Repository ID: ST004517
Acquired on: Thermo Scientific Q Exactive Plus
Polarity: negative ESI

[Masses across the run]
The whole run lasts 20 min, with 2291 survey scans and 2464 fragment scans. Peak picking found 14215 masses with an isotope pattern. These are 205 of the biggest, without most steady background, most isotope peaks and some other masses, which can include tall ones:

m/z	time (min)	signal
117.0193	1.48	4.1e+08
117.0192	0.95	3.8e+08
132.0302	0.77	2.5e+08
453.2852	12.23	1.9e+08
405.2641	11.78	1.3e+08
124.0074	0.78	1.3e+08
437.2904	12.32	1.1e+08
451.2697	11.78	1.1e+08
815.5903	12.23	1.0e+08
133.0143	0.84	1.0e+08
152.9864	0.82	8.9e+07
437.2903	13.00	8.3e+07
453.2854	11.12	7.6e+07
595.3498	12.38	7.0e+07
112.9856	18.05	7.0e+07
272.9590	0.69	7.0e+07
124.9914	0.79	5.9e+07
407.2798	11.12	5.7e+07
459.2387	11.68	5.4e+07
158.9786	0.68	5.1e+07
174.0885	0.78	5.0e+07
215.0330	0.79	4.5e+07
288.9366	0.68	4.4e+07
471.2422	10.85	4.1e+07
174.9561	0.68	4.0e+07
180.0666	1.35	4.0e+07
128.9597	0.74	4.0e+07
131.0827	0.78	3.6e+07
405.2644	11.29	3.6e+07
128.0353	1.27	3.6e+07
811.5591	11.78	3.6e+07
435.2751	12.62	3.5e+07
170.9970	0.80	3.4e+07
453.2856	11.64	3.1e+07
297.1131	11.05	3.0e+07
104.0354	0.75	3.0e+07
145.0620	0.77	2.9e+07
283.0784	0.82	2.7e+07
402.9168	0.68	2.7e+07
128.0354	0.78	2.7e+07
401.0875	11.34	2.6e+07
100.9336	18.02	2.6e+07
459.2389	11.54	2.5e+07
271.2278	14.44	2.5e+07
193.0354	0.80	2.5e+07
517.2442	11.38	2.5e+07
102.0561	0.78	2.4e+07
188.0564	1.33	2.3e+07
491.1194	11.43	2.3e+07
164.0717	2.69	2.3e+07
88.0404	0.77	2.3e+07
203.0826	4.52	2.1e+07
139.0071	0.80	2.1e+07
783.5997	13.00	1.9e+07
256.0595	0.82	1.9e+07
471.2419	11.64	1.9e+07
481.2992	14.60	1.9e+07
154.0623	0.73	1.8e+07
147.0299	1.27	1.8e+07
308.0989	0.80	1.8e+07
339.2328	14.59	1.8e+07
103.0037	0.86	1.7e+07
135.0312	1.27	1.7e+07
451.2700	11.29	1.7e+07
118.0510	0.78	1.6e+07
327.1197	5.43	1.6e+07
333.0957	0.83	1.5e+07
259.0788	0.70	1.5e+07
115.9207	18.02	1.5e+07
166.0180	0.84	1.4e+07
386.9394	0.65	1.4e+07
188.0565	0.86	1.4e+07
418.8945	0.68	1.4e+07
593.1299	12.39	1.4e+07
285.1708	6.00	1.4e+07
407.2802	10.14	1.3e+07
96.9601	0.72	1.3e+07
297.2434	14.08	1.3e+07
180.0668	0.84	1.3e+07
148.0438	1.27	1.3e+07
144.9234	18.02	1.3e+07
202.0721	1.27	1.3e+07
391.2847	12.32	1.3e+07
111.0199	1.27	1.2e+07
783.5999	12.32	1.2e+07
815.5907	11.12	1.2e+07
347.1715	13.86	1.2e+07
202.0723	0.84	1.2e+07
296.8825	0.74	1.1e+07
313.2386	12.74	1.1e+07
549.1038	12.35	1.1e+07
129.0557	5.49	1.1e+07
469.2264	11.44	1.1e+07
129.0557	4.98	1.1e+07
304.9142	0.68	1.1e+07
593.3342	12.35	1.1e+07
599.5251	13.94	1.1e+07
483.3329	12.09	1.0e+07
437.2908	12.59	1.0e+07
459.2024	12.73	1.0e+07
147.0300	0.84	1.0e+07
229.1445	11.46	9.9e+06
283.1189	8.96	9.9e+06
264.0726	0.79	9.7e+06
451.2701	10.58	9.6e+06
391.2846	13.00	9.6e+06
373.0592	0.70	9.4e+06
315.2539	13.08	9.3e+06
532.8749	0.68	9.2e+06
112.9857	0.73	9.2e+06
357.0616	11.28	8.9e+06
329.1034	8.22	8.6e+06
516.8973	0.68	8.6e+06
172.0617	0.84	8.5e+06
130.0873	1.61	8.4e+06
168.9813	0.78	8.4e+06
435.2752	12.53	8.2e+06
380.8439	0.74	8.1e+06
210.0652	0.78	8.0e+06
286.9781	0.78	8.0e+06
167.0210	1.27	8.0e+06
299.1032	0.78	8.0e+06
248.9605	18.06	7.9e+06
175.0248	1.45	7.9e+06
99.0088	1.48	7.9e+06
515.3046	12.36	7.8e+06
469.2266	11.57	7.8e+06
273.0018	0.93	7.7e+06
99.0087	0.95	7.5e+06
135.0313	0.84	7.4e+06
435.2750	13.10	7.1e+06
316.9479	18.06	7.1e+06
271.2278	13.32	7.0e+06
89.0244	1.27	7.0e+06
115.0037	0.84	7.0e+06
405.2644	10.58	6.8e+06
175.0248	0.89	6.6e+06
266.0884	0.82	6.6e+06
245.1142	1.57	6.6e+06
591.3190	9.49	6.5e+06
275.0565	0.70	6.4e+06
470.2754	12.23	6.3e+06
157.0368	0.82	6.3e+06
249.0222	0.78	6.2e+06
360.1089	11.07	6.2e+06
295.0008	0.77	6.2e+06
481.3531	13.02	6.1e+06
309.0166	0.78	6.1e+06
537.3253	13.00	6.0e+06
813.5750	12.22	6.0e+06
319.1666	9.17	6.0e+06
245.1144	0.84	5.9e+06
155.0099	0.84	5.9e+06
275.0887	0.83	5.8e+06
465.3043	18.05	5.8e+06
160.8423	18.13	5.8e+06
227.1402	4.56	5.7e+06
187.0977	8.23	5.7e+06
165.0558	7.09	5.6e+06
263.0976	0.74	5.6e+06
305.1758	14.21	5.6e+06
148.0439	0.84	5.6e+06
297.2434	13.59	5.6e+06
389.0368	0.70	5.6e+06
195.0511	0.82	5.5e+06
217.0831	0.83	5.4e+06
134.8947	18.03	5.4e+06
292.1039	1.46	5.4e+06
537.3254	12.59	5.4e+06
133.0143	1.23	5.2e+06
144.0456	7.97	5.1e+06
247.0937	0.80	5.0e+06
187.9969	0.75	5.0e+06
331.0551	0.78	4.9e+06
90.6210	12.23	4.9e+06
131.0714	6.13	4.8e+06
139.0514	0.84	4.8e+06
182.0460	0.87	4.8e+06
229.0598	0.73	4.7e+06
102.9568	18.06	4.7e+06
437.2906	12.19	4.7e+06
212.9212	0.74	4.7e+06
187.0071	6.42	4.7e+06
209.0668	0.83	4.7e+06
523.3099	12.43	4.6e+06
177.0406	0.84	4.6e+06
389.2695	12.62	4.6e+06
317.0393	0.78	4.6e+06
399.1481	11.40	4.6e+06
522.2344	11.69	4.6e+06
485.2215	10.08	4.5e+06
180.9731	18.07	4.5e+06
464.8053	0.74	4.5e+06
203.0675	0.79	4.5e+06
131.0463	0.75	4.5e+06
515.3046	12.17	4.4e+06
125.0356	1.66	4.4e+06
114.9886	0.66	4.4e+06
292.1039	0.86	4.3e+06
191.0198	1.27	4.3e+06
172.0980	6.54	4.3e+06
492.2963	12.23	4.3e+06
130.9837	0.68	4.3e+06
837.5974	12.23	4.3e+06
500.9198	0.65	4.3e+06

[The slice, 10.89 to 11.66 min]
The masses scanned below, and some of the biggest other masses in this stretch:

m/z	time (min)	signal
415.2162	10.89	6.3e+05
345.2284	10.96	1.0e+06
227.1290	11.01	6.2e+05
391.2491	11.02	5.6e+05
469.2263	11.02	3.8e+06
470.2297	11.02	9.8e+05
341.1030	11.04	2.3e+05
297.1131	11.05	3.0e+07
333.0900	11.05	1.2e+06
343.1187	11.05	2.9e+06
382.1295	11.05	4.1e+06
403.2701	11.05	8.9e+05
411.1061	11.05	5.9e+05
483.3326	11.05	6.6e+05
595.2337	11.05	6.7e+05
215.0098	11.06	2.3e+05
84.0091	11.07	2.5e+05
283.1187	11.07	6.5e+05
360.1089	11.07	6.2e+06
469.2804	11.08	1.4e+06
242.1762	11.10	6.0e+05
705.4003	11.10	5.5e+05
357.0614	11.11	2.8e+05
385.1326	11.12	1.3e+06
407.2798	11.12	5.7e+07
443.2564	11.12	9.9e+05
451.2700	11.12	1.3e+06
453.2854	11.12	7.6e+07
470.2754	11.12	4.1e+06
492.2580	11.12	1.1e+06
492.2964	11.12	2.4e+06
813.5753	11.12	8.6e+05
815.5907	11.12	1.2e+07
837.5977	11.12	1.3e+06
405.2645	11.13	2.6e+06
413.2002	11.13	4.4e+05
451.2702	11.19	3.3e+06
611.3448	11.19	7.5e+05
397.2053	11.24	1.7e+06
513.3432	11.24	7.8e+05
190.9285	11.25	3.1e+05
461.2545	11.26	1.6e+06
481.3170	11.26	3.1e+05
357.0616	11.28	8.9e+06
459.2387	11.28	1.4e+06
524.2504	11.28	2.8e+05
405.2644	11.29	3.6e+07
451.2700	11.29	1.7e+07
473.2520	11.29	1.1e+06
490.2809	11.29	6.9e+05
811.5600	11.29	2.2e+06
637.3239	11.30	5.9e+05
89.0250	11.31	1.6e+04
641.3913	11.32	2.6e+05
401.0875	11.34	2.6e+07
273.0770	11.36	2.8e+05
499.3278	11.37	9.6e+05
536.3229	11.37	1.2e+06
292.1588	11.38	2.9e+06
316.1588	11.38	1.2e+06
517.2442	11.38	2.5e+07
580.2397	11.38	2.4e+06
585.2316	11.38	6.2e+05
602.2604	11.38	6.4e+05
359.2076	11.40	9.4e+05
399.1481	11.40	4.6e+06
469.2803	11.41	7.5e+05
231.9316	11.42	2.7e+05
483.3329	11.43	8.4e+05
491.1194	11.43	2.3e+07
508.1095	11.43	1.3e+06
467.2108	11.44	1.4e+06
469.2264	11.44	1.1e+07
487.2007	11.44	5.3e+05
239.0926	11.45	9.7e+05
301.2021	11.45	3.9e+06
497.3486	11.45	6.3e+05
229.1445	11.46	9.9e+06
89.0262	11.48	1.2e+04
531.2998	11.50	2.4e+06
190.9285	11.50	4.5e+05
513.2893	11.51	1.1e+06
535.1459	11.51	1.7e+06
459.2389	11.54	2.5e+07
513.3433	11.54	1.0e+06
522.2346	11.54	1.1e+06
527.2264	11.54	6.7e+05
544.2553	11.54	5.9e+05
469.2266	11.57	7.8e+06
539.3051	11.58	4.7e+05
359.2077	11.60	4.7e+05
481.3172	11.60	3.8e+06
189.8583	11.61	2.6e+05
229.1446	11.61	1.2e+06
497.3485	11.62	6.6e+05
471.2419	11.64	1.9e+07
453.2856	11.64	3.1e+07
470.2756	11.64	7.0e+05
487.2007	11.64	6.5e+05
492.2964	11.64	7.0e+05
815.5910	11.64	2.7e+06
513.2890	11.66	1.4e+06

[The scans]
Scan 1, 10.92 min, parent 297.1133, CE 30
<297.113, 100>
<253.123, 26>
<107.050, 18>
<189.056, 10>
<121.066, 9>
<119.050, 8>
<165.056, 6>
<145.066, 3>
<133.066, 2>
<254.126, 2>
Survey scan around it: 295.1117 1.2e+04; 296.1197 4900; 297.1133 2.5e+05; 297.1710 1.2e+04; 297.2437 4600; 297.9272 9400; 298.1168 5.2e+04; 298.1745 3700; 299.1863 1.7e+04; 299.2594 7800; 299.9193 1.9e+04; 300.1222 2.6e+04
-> Neutral formula C18H18O4 ([M-H]-); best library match Enterolactone, SMILES C1OC(=O)C(Cc2cccc(O)c2)C1Cc1cccc(O)c1.
Annotated peaks: m/z 297.113 C18H17O4- (precursor) | m/z 253.123 C17H17O2- | m/z 189.056 C11H9O3- | m/z 165.056 C9H9O3- | m/z 145.066 C10H9O- | m/z 133.066 C9H9O- | m/z 121.066 C8H9O- | m/z 119.050 C8H7O- | m/z 107.050 C7H7O- from *Cc1cccc(O)c1

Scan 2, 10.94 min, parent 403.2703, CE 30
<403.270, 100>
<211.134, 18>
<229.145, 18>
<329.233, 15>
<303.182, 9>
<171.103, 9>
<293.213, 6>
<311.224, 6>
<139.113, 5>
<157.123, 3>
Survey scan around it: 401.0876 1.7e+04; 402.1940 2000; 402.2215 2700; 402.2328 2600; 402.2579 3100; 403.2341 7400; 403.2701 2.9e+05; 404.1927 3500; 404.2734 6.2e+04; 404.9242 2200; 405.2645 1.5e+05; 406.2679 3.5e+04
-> The ion is C21H39O7-. Confidence 1.00. Likely class: Fatty Acyls.
Annotated peaks: m/z 403.270 C21H39O7- (precursor) | m/z 329.233 C18H33O5- | m/z 303.182 C15H27O6- | m/z 229.145 C12H21O4- | m/z 211.134 C12H19O3- | m/z 171.103 C9H15O3- | m/z 157.123 C9H17O2- | m/z 139.113 C9H15O-

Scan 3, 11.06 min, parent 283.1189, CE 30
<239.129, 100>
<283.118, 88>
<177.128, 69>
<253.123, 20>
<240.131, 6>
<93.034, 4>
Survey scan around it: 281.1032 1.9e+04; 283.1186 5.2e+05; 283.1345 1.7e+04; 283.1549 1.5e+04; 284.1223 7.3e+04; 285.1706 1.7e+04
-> Likely formula C14H20O6 ([M-H]-, ion C14H19O6-). Confidence 0.97.
Annotated peaks: m/z 283.118 C14H19O6- (precursor) | m/z 239.129 C13H19O4- | m/z 177.128 C12H17O- | m/z 93.034 C6H5O-
Chance of each structure for C14H20O6 [M-H]-: Cc1c(CCCC(C)O)oc(CCC(=O)O)c1C(=O)O 15% | Rhytismatone A, CCCCCCCC(O)=C1C(=O)CC(C(=O)O)OC1=O 14% | CCCCCCC1OC(=O)C2C(CC(=O)O)C(=O)OC12 (in silico) 6% | something else 65%

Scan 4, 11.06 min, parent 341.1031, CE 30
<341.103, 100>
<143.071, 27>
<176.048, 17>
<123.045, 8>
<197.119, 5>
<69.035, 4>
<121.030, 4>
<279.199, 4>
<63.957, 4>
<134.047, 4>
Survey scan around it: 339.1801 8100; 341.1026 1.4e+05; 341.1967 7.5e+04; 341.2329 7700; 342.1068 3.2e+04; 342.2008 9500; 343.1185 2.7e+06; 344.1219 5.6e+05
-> Ion formula probably C19H17O6-. Confidence 0.81.
Annotated peaks: m/z 341.103 C19H17O6- (precursor) | m/z 176.048 C10H8O3-• | m/z 143.071 C7H11O3- | m/z 123.045 C7H7O2- | m/z 121.030 C7H5O2- | m/z 69.035 C4H5O-

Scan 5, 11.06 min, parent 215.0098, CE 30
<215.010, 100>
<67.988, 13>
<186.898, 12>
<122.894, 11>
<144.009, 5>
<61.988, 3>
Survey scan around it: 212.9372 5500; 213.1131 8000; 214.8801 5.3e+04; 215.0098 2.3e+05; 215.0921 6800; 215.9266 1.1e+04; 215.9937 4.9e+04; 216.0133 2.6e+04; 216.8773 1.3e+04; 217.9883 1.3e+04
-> Reads as inorganic or metal-containing ion. A better scan would help confirm this. Confidence 0.78.

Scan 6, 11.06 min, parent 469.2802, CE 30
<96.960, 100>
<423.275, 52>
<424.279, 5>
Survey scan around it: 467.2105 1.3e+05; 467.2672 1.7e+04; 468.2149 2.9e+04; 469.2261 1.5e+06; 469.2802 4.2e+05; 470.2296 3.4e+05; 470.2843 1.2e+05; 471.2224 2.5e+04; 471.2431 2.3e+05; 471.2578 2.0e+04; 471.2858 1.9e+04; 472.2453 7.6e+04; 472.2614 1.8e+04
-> Ion formula probably C25H41O8-. The spectrum may be mixed.

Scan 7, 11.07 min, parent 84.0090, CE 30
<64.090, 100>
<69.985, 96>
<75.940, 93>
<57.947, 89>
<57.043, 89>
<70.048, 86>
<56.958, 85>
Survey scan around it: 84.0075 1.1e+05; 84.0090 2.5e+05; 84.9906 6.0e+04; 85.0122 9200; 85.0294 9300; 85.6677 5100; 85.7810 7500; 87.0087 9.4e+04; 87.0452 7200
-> Likely formula C3H3NO2 ([M-H]-, ion C3H2NO2-). Some main peaks are unassigned, so the spectrum may be mixed.

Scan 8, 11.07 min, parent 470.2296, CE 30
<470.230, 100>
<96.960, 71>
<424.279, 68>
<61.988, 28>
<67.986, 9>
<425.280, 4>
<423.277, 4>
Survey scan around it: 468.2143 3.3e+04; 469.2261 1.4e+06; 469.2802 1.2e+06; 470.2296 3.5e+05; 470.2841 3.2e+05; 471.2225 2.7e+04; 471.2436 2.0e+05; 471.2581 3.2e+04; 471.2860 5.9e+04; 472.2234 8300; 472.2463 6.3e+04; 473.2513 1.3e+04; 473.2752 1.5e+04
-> Ion formula probably C24H37O7S-. The selected precursor is its M+1 isotope peak.

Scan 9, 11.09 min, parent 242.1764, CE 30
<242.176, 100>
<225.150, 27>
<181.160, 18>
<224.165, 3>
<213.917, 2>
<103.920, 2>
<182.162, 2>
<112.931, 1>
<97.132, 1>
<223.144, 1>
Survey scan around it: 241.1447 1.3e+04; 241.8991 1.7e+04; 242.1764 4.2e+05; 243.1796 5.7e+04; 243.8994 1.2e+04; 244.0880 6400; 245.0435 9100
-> Likely formula C13H25NO3 ([M-H]-, ion C13H24NO3-). Confidence 0.97.
Annotated peaks: m/z 242.176 C13H24NO3- (precursor) | m/z 225.150 C13H21O3- | m/z 224.165 C13H22NO2- | m/z 181.160 C12H21O-
Chance of each structure for C13H25NO3 [M-H]-: 13-amino-13-oxotridecanoic acid, NC(=O)CCCCCCCCCCCC(=O)O (in silico) 17% | something else 83%

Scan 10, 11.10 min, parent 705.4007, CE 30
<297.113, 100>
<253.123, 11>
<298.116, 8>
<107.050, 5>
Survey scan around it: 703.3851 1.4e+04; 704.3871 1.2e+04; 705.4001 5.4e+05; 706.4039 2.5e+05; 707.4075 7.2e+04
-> Ranked ion formulas (unconfirmed): C34H61N2O11S-, score 0.44.

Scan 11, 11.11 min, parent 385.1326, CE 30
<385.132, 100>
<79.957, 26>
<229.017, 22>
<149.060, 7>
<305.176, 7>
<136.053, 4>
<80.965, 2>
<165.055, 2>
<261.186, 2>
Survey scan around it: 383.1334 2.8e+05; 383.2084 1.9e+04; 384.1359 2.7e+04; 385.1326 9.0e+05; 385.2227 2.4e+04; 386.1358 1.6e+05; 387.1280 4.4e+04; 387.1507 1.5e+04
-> Likely formula C18H26O7S ([M-H]-, ion C18H25O7S-). Confidence 0.99.
Annotated peaks: m/z 385.132 C18H25O7S- (precursor) | m/z 305.176 C18H25O4- | m/z 261.186 C17H25O2- | m/z 229.017 C9H9O5S- | m/z 165.055 C9H9O3- | m/z 149.060 C9H9O2- | m/z 136.053 C8H8O2-• | m/z 80.965 HO3S-
Chance of each structure for C18H26O7S [M-H]-: Cc1c(OS(=O)(=O)O)cc2c(c1C)OC(C)(CCCC(C)C(=O)O)CC2 (in silico) 20% | something else 80%

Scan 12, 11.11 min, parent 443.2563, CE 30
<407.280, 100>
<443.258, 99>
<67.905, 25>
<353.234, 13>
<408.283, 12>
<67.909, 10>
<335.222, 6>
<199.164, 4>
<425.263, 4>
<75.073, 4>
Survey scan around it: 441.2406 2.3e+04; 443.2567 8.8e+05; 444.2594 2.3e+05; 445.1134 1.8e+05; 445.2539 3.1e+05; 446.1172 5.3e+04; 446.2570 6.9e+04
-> Tentatively cholic acid, CC(CCC(=O)O)C1CCC2C3C(O)CC4CC(O)CCC4(C)C3CC(O)C12C (C24H40O5, [M+Cl]-). Confidence 0.65.
Annotated peaks: m/z 443.258 C24H40ClO5- (precursor) | m/z 407.280 C24H39O5- | m/z 353.234 C20H33O5- | m/z 335.222 C20H31O4-
Chance of each structure for C24H40O5 [M+Cl]-: cholic acid, CC(CCC(=O)O)C1CCC2C3C(O)CC4CC(O)CCC4(C)C3CC(O)C12C 65% | something else 35%

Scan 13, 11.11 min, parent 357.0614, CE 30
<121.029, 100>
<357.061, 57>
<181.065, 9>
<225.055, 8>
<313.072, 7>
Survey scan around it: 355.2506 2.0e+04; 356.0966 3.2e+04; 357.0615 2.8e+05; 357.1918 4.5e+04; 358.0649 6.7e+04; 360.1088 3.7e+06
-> Likely formula C18H14O8 ([M-H]-, ion C18H13O8-). Confidence 0.98.
Annotated peaks: m/z 357.061 C18H13O8- (precursor) | m/z 313.072 C17H13O6- | m/z 225.055 C14H9O3- | m/z 181.065 C13H9O- | m/z 121.029 C7H5O2-

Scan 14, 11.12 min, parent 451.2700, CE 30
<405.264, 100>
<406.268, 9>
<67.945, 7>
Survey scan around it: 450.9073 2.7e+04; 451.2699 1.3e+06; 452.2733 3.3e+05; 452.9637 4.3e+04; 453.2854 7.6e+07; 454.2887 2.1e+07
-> The ion is C25H39O7-. A better scan would help confirm this. Confidence 0.95.
Annotated peaks: m/z 405.264 C24H37O5-

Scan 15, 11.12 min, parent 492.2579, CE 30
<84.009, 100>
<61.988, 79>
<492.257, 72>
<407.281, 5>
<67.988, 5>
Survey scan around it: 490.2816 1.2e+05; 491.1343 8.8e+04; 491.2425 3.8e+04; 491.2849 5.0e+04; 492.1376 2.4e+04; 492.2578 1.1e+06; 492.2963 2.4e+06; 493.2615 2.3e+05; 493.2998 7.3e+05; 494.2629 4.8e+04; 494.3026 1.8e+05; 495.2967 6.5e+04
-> Ion formula probably C24H39NNaO8-. This ion alone may not settle the call. Confidence 0.79. The spectrum may be mixed.
Annotated peaks: m/z 492.257 C24H39NNaO8- (precursor) | m/z 84.009 C3H2NO2-

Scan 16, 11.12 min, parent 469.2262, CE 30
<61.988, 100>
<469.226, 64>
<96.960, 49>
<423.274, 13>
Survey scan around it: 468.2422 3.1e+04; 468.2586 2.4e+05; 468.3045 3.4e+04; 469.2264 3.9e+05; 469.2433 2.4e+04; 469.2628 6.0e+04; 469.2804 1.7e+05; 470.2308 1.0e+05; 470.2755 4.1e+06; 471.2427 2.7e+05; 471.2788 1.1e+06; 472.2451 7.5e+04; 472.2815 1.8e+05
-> The ion is C24H37O7S-. A better scan would help confirm this.

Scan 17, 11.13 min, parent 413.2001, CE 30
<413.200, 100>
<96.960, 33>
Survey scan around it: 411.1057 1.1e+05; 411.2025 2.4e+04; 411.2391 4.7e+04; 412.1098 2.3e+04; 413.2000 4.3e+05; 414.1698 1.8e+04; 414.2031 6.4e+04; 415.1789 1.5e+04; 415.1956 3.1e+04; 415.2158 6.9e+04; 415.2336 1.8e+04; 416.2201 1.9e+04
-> Ranked ion formulas (unconfirmed): C21H33O6S-, score 0.19.

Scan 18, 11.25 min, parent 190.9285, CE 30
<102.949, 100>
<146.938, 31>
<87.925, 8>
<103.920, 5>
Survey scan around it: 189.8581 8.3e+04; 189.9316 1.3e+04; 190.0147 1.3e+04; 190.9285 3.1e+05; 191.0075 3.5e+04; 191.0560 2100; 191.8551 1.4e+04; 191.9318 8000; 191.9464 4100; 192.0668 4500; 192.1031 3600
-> Reads as inorganic or metal-containing ion. Confidence 0.80.

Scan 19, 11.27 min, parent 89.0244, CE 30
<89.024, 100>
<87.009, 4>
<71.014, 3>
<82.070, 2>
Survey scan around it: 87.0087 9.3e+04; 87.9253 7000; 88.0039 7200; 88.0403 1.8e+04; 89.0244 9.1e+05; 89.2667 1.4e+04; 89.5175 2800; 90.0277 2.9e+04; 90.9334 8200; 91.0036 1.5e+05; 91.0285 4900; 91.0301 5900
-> Likely formula C3H6O3 ([M-H]-, ion C3H5O3-).

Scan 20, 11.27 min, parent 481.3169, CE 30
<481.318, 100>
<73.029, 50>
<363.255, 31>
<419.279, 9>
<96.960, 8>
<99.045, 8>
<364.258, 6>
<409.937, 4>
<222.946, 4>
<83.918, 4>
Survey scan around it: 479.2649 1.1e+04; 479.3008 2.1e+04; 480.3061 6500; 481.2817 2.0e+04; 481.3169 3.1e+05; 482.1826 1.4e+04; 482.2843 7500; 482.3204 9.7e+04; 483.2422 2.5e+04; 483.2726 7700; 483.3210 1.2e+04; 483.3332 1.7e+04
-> The ion is C27H45O7-. Confidence 0.99.
Annotated peaks: m/z 481.318 C27H45O7- (precursor) | m/z 419.279 C25H39O5- | m/z 363.255 C22H35O4- | m/z 99.045 C5H7O2- | m/z 73.029 C3H5O2-

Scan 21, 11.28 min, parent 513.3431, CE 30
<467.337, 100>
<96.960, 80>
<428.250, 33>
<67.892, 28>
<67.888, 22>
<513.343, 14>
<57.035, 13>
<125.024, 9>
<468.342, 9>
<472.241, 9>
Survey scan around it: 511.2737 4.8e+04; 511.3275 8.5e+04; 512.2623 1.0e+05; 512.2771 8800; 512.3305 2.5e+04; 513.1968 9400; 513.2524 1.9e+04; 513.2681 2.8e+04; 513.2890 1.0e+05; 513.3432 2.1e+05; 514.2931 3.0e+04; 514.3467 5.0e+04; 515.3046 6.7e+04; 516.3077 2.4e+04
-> The ion is C28H49O8-.

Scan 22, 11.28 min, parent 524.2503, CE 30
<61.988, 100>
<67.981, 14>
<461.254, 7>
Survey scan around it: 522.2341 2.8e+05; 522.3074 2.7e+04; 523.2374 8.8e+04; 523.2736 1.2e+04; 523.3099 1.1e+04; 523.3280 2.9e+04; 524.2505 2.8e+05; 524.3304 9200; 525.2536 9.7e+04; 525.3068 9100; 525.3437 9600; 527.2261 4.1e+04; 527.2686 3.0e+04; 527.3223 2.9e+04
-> Ranked ion formulas (unconfirmed): C26H38NO10-, score 0.71.

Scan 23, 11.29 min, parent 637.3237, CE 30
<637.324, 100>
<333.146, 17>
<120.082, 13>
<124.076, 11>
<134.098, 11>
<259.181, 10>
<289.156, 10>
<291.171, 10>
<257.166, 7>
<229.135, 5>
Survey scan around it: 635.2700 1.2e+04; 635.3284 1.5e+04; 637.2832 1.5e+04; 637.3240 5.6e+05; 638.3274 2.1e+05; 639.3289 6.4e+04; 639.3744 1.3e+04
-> Likely formula C34H46N4O8 ([M-H]-, ion C34H45N4O8-). Confidence 0.93.
Annotated peaks: m/z 637.324 C34H45N4O8- (precursor) | m/z 333.146 C17H21N2O5- | m/z 291.171 C16H23N2O3- | m/z 289.156 C16H21N2O3- | m/z 259.181 C16H23N2O- | m/z 257.166 C16H21N2O- | m/z 229.135 C14H17N2O- | m/z 134.098 C9H12N- | m/z 124.076 C7H10NO- | m/z 120.082 C8H10N-

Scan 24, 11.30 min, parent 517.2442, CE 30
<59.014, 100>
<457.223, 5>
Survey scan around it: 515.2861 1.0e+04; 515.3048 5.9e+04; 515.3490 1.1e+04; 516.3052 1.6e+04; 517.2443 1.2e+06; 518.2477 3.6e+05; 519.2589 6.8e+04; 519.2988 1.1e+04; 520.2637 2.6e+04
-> Likely formula C28H38O9 ([M-H]-, ion C28H37O9-). Confidence 0.97.
Annotated peaks: m/z 457.223 C26H33O7- | m/z 59.014 C2H3O2-

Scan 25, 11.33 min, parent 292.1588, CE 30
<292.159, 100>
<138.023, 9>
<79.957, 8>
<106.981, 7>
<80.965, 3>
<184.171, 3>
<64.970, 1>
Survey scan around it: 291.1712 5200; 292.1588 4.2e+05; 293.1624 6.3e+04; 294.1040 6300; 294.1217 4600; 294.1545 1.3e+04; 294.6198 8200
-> The ion is C13H26NO4S-. Confidence 1.00.
Annotated peaks: m/z 292.159 C13H26NO4S- (precursor) | m/z 184.171 C11H22NO- | m/z 138.023 C3H8NO3S- | m/z 106.981 C2H3O3S- | m/z 80.965 HO3S- | m/z 64.970 HO2S-

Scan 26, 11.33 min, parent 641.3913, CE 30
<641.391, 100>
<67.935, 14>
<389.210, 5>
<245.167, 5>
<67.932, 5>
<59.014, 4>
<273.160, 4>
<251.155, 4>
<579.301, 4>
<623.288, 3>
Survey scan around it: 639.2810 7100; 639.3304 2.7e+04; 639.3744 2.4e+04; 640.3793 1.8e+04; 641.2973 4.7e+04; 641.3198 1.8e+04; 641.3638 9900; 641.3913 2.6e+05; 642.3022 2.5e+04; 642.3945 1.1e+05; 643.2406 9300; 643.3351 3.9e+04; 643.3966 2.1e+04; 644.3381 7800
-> Unknown.

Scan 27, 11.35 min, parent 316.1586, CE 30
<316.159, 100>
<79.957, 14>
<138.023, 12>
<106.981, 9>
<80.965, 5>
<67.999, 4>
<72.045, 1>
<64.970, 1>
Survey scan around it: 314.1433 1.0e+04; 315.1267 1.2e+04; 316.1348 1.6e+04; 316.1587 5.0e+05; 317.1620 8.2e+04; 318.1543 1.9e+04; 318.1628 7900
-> Likely formula C15H27NO4S ([M-H]-, ion C15H26NO4S-). Confidence 0.92.
Annotated peaks: m/z 316.159 C15H26NO4S- (precursor) | m/z 138.023 C3H8NO3S- | m/z 106.981 C2H3O3S- | m/z 80.965 HO3S- | m/z 72.045 C3H6NO- | m/z 64.970 HO2S-

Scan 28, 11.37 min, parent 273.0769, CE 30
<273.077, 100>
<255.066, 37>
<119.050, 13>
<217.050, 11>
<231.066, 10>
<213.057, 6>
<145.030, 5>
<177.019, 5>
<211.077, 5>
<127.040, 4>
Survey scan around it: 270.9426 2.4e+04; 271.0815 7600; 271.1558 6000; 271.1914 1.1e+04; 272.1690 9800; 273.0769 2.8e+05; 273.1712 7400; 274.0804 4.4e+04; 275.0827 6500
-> The ion is C15H13O5-. Confidence 0.99.
Annotated peaks: m/z 273.077 C15H13O5- (precursor) | m/z 255.066 C15H11O4- | m/z 231.066 C13H11O4- | m/z 217.050 C12H9O4- | m/z 211.077 C14H11O2- | m/z 177.019 C9H5O4- | m/z 145.030 C9H5O2- | m/z 127.040 C6H7O3- | m/z 119.050 C8H7O-

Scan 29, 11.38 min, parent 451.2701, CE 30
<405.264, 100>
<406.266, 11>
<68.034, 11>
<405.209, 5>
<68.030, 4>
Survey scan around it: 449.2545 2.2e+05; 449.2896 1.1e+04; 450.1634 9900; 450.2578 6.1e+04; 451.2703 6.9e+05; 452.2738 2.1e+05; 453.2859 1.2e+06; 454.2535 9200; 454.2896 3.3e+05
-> The ion is C25H39O7-. A better scan would help confirm this. Confidence 0.95.
Annotated peaks: m/z 405.264 C24H37O5-

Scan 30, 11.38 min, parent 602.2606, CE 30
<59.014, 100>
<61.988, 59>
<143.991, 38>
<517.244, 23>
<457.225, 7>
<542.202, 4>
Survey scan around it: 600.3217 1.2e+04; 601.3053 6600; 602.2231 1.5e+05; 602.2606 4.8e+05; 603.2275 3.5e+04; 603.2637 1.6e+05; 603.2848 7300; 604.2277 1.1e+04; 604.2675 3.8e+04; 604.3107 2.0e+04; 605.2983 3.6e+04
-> Formula only (level 4): ion C31H40NO11-; adduct uncertain.
Annotated peaks: m/z 542.202 C28H32NO10- | m/z 517.244 C28H37O9- | m/z 59.014 C2H3O2-

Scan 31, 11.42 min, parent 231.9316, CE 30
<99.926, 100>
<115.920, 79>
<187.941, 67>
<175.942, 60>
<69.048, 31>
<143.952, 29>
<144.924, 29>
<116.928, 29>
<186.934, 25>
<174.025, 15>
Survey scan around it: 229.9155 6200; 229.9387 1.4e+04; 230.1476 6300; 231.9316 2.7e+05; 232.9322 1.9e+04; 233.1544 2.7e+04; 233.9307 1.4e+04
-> Reads as inorganic or metal-containing ion. Confidence 0.80.

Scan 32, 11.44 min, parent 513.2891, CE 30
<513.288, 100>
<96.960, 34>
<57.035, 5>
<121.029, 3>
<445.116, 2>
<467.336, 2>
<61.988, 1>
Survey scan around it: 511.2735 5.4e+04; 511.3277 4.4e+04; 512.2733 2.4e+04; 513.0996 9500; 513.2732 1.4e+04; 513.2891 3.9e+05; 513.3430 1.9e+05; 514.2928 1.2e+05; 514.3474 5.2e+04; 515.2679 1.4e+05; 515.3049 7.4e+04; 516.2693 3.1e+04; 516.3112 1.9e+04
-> Likely formula C27H46O7S ([M-H]-, ion C27H45O7S-). Confidence 0.90. Likely class: Steroids and steroid derivatives. A better scan would help confirm this.
Annotated peaks: m/z 513.288 C27H45O7S- (precursor) | m/z 121.029 C7H5O2- | m/z 96.960 HO4S- | m/z 57.035 C3H5O-
Chance of each structure for C27H46O7S [M-H]-: eurysterol A sulfonic acid, CC(C)CCCC(C)C1CCC2C1(C)CCC1C23CC(O)C2(O)CC(OS(=O)(=O)O)CCC12CO3 15% | CC(C)CCCC(C)C1CCC2C3=CC(OS(=O)(=O)O)C4(O)CC(O)CCC4(C)C3(O)CCC21C 9% | CC(C)CC(O)CC(C)C1CCC2C3CC4OC45C(O)C(OS(=O)(=O)O)CCC5(C)C3CCC12C 4% | CC(CC=CC(C)C1CCC2C1(C)CCC1C3(C)CCC(O)CC3CC(O)C12O)COS(=O)(=O)O 3% | something else 69%

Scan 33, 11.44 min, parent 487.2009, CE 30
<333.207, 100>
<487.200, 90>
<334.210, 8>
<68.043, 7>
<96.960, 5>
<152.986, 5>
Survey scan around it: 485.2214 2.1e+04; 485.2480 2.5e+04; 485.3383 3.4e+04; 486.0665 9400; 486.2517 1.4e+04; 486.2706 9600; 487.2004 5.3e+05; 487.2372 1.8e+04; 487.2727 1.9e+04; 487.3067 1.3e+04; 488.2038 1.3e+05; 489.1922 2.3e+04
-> Likely formula C23H36O9S ([M-H]-, ion C23H35O9S-). Confidence 0.93. Likely class: Prenol lipids.
Annotated peaks: m/z 487.200 C23H35O9S- (precursor) | m/z 333.207 C20H29O4- | m/z 152.986 C3H5O5S- | m/z 96.960 HO4S-

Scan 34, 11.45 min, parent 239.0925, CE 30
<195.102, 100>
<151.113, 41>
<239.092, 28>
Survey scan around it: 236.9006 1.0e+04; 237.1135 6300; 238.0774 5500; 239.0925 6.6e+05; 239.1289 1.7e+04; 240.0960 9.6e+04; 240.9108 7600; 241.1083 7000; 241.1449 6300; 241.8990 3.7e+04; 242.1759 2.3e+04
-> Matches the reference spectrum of CMPF. Formula C12H16O5, ion [M-H]-, structure CCCc1oc(CCC(=O)O)c(C(=O)O)c1C.
Annotated peaks: m/z 239.092 C12H15O5- (precursor) | m/z 195.102 C11H15O3- | m/z 151.113 C10H15O-

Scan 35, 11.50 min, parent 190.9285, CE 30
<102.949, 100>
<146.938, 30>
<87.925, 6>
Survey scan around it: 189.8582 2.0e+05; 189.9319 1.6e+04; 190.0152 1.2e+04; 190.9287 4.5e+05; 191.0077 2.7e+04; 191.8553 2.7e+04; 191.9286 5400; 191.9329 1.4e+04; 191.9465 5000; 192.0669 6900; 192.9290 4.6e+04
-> Reads as inorganic or metal-containing ion. Confidence 0.80.

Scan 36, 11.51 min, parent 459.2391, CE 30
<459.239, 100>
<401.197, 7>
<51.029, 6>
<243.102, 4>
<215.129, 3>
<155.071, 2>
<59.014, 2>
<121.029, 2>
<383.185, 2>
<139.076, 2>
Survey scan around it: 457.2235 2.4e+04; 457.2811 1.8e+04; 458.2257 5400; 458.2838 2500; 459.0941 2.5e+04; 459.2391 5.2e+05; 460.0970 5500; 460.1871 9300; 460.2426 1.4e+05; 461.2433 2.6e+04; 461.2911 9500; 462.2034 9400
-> Ion formula probably C26H35O7-. Confidence 0.81.
Annotated peaks: m/z 459.239 C26H35O7- (precursor) | m/z 401.197 C23H29O6- | m/z 383.185 C23H27O5- | m/z 243.102 C15H15O3- | m/z 215.129 C11H19O4- | m/z 155.071 C8H11O3- | m/z 139.076 C8H11O2- | m/z 121.029 C7H5O2- | m/z 59.014 C2H3O2-

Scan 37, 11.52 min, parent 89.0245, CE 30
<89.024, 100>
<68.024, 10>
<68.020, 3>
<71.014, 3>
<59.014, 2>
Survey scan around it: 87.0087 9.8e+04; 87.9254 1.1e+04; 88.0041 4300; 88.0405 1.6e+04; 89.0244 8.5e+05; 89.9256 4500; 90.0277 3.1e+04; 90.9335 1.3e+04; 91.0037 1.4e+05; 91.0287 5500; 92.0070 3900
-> Likely formula C3H6O3 ([M-H]-, ion C3H5O3-).

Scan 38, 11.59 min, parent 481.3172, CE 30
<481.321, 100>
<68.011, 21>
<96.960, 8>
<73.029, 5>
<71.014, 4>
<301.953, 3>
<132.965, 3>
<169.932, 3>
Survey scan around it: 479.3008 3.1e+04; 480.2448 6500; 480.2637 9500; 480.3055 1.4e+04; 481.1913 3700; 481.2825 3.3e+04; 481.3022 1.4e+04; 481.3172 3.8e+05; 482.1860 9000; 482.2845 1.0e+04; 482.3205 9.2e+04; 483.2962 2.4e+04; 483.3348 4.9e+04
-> Unknown.

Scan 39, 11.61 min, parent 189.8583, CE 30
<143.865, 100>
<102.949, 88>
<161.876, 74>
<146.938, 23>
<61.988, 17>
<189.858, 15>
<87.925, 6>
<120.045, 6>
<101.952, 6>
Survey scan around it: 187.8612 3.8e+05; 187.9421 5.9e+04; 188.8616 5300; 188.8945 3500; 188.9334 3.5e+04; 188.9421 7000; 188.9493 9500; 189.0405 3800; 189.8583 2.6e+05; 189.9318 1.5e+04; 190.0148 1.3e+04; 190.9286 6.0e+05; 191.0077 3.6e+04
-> Reads as inorganic or metal-containing ion. Confidence 0.80.

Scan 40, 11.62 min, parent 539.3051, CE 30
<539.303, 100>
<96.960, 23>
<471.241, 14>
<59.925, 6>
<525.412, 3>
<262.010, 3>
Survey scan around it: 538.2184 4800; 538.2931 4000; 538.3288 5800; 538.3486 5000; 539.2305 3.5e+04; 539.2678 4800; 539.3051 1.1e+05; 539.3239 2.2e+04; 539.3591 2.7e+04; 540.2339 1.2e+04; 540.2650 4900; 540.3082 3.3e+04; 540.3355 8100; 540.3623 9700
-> Neutral losses: C5H8 to 471.241. Ranked ion formulas (unconfirmed): C29H47O7S-, score 0.14.

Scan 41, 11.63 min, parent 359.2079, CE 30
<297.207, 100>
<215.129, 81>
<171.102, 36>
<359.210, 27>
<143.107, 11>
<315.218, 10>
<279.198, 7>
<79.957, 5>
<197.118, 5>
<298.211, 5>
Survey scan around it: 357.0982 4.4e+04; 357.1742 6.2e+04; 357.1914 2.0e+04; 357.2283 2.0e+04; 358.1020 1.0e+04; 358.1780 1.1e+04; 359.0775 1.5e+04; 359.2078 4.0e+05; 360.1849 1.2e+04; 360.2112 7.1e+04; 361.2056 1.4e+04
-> Likely formula C18H32O7 ([M-H]-, ion C18H31O7-). Confidence 0.96.
Annotated peaks: m/z 359.210 C18H31O7- (precursor) | m/z 315.218 C17H31O5- | m/z 297.207 C17H29O4- | m/z 215.129 C11H19O4- | m/z 197.118 C11H17O3- | m/z 171.102 C9H15O3- | m/z 143.107 C8H15O2-

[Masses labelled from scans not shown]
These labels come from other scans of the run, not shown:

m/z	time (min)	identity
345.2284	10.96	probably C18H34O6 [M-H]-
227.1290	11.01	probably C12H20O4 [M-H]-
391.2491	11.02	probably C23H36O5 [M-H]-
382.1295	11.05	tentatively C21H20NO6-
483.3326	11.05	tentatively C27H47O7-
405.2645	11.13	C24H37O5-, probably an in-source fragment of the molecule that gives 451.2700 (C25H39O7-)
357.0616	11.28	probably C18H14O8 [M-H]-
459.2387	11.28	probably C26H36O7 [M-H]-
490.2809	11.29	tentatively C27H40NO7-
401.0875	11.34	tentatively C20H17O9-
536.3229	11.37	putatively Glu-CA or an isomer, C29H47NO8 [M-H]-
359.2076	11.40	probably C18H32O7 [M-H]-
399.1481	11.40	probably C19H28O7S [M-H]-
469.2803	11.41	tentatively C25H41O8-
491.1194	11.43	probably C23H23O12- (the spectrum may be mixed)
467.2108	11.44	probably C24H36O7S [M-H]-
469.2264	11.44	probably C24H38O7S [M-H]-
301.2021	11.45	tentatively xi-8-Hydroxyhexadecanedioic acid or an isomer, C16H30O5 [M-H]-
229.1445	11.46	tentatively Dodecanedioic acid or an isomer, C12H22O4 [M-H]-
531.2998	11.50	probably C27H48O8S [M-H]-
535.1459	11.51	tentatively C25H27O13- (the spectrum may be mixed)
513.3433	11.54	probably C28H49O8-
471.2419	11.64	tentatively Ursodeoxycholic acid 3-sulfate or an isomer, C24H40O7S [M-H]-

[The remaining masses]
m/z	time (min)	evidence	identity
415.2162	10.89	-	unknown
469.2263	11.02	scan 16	probably C24H37O7S-
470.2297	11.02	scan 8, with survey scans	probably an isotope peak of 469.2263
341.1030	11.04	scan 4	tentatively C19H17O6-
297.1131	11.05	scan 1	putatively Enterolactone, C18H18O4 [M-H]-
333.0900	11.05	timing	probably [M+Cl]- of the molecule that gives 297.1131 (putatively Enterolactone)
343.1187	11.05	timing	probably [M+HCOO]- of the molecule that gives 297.1131 (putatively Enterolactone)
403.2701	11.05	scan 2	C21H39O7-
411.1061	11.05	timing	probably [M+CF3COO]- of the molecule that gives 297.1131 (putatively Enterolactone)
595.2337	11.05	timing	probably [2M-H]- of the molecule that gives 297.1131 (putatively Enterolactone)
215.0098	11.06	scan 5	probably an inorganic or metal-containing ion
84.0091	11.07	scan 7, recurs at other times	probably C3H3NO2 [M-H]- (the spectrum may be mixed) (perhaps background, or a peak's tail)
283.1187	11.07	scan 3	probably C14H20O6 [M-H]-
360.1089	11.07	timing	probably [M+NO3]- of the molecule that gives 297.1131 (putatively Enterolactone)
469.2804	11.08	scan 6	tentatively C25H41O8- (the spectrum may be mixed)
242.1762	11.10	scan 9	probably C13H25NO3 [M-H]-
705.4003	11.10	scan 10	unknown
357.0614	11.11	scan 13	probably C18H14O8 [M-H]-
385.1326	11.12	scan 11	probably C18H26O7S [M-H]-
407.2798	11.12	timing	probably [M-H]- of the molecule that gives 443.2564 (tentatively cholic acid)
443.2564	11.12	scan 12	tentatively cholic acid, C24H40O5 [M+Cl]-
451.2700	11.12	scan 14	probably C25H39O7-
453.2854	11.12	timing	probably [M+HCOO]- of the molecule that gives 443.2564 (tentatively cholic acid)
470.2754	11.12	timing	probably [M+NO3]- of the molecule that gives 443.2564 (tentatively cholic acid)
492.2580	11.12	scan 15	tentatively C24H39NNaO8- (the spectrum may be mixed)
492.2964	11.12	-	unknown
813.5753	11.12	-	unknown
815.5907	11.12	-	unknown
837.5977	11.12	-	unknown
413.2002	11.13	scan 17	unknown
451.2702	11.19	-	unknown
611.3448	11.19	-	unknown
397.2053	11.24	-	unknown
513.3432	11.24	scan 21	probably C28H49O8-
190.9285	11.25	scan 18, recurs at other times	probably an inorganic or metal-containing ion (perhaps background, or a peak's tail)
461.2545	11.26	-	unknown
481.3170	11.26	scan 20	C27H45O7-
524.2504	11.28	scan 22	unknown
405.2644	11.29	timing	probably [M-H]- of the molecule that gives 451.2700 (C24H38O5)
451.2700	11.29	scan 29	probably C25H39O7-, which with 405.2644 and 473.2520 fits [M+HCOO]- of C24H38O5
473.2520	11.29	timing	probably [M-H+HCOONa]- of the molecule that gives 451.2700 (C24H38O5)
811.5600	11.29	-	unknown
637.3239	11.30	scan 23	probably C34H46N4O8 [M-H]-
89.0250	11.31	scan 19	probably C3H6O3 [M-H]-
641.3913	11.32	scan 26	unknown
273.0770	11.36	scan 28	C15H13O5-
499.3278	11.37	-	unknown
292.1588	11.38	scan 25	C13H26NO4S-
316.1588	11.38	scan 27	probably C15H27NO4S [M-H]-
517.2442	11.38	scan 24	probably C28H38O9 [M-H]-
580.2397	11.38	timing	probably [M+NO3]- of the molecule that gives 517.2442 (C28H38O9)
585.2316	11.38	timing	probably [M-H+HCOONa]- of the molecule that gives 517.2442 (C28H38O9)
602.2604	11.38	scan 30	C31H40NO11-
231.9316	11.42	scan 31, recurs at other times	probably an inorganic or metal-containing ion (perhaps background, or a peak's tail)
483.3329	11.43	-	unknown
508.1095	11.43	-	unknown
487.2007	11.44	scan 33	probably C23H36O9S [M-H]-
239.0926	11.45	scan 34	putatively CMPF, C12H16O5 [M-H]-
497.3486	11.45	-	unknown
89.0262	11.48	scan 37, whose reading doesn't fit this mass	unknown
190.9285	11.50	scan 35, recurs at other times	probably an inorganic or metal-containing ion (perhaps background, or a peak's tail)
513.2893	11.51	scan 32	probably C27H46O7S [M-H]-
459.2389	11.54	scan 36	tentatively C26H35O7-, which with 522.2346 and 527.2264 fits [M-H]- of C26H36O7
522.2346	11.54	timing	probably [M+NO3]- of the molecule that gives 459.2389 (tentatively C26H36O7)
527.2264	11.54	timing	probably [M-H+HCOONa]- of the molecule that gives 459.2389 (tentatively C26H36O7)
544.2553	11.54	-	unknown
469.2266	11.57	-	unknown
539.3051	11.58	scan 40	unknown
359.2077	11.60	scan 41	probably C18H32O7 [M-H]-
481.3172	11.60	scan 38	unknown
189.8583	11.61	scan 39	probably an inorganic or metal-containing ion
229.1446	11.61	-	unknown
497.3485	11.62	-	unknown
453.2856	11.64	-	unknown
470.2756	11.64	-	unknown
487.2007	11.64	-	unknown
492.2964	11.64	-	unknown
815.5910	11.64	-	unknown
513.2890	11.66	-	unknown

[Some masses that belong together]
- At 11.05 min, 6 masses probably come from one molecule, putatively Enterolactone (C18H18O4): 297.1131 [M-H]-, 343.1187 [M+HCOO]-, 333.0900 [M+Cl]-, 360.1089 [M+NO3]-, 411.1061 [M+CF3COO]- and 595.2337 [2M-H]-.
- At 11.12 min, 4 masses probably come from one molecule, tentatively cholic acid (C24H40O5): 443.2564 [M+Cl]-, 407.2798 [M-H]-, 453.2854 [M+HCOO]- and 470.2754 [M+NO3]-.
- At 11.29 min, 3 masses probably come from one molecule, C24H38O5: 451.2700 [M+HCOO]-, 405.2644 [M-H]- and 473.2520 [M-H+HCOONa]-.
- At 11.38 min, 3 masses probably come from one molecule, C28H38O9: 517.2442 [M-H]-, 580.2397 [M+NO3]- and 585.2316 [M-H+HCOONa]-.
- At 11.54 min, 3 masses probably come from one molecule, C26H36O7: 459.2389 [M-H]-, 522.2346 [M+NO3]- and 527.2264 [M-H+HCOONa]-.